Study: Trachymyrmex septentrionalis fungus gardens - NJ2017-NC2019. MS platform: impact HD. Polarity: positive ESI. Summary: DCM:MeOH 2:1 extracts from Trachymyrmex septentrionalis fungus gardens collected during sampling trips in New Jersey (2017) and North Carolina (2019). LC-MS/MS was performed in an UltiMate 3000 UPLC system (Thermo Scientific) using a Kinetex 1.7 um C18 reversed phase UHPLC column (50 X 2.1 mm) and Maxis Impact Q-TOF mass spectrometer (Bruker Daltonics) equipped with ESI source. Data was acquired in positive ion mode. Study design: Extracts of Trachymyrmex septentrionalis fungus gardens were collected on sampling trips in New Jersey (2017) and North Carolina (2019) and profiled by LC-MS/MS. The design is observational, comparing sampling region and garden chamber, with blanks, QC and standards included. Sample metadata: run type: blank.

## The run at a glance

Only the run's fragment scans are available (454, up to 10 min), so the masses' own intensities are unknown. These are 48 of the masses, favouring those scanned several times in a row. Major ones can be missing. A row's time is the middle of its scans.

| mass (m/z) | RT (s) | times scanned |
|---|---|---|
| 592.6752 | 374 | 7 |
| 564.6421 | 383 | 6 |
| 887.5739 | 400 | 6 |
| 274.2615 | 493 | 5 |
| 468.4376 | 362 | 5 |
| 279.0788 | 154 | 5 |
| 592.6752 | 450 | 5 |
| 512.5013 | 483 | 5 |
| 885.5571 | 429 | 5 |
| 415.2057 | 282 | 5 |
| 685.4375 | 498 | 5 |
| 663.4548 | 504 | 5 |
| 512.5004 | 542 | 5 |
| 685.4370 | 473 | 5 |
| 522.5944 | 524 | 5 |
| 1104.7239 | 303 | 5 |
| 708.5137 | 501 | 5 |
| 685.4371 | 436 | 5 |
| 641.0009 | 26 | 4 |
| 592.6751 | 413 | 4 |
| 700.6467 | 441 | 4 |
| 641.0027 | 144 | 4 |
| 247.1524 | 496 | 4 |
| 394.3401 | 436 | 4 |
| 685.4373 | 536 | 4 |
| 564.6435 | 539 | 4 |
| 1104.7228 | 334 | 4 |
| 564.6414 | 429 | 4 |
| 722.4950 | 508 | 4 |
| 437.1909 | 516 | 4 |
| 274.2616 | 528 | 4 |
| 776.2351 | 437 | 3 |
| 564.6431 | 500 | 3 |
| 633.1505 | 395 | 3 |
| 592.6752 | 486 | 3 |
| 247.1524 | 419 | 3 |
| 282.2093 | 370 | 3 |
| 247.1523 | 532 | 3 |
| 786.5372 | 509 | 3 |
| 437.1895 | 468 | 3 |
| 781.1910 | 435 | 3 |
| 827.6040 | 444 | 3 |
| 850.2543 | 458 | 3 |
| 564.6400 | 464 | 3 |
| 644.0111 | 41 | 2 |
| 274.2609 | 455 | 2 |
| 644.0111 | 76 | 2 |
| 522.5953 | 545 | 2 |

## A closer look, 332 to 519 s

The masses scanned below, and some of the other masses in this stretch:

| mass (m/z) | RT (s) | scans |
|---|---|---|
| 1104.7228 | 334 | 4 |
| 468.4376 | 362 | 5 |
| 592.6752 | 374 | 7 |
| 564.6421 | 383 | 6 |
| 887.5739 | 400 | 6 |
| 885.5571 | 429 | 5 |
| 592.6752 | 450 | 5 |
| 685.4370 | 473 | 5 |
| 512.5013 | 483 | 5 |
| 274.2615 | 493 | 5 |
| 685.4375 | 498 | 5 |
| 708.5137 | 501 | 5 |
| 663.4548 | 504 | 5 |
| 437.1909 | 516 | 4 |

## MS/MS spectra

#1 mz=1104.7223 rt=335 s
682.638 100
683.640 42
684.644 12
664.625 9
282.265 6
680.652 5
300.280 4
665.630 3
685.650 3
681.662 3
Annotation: The ion is C54H107NO19P+. Estimated probability 0.90.

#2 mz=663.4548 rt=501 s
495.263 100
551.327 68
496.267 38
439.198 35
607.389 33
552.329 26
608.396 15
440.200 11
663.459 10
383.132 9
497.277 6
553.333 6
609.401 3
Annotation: Level 2: Tris(2,4-di-tert-butylphenyl)phosphate | C42H63O4P | [M+H]+ | CC(C)(C)c1ccc(OP(=O)(Oc2ccc(C(C)(C)C)cc2C(C)(C)C)Oc2ccc(C(C)(C)C)cc2C(C)(C)C)c(C(C)(C)C)c1 A positional isomer or stereoisomer could give the same spectrum. Belongs to Organic acids and derivatives / Organic phosphoric acids and derivatives.

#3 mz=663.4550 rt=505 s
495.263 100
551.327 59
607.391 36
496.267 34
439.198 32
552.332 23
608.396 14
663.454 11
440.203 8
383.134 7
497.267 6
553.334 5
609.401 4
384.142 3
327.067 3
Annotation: Precursor loses C4H8 to 607.391. The ion is C42H64O4P+. A better scan would help confirm this.

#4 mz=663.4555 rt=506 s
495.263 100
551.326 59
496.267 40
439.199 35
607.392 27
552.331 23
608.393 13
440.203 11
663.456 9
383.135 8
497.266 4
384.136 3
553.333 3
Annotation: Precursor loses C4H8 to 607.392. The ion is C42H64O4P+. A better scan would help confirm this.

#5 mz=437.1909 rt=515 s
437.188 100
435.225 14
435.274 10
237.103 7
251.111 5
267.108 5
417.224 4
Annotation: Best ion formula, uncertain: C25H29N2O3S+. A better scan would help confirm this.

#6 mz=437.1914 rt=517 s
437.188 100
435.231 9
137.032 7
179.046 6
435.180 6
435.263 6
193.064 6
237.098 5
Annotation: Best ion formula, uncertain: C25H29N2O3S+. A better scan would help confirm this.

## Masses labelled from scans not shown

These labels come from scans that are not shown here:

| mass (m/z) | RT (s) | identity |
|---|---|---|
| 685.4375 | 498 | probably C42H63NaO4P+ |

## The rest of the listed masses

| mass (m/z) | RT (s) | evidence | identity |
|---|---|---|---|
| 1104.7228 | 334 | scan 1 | C54H107NO19P+ |
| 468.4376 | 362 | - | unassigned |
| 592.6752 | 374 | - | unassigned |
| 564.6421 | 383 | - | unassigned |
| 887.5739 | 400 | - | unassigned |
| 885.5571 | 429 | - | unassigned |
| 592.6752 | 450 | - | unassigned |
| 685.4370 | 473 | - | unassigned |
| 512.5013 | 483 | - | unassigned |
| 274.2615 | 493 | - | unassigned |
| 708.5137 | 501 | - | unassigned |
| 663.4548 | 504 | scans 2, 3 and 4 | putatively Tris(2,4-di-tert-butylphenyl)phosphate, C42H63O4P [M+H]+, usually a lab contaminant |
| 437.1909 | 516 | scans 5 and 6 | tentatively C25H29N2O3S+ |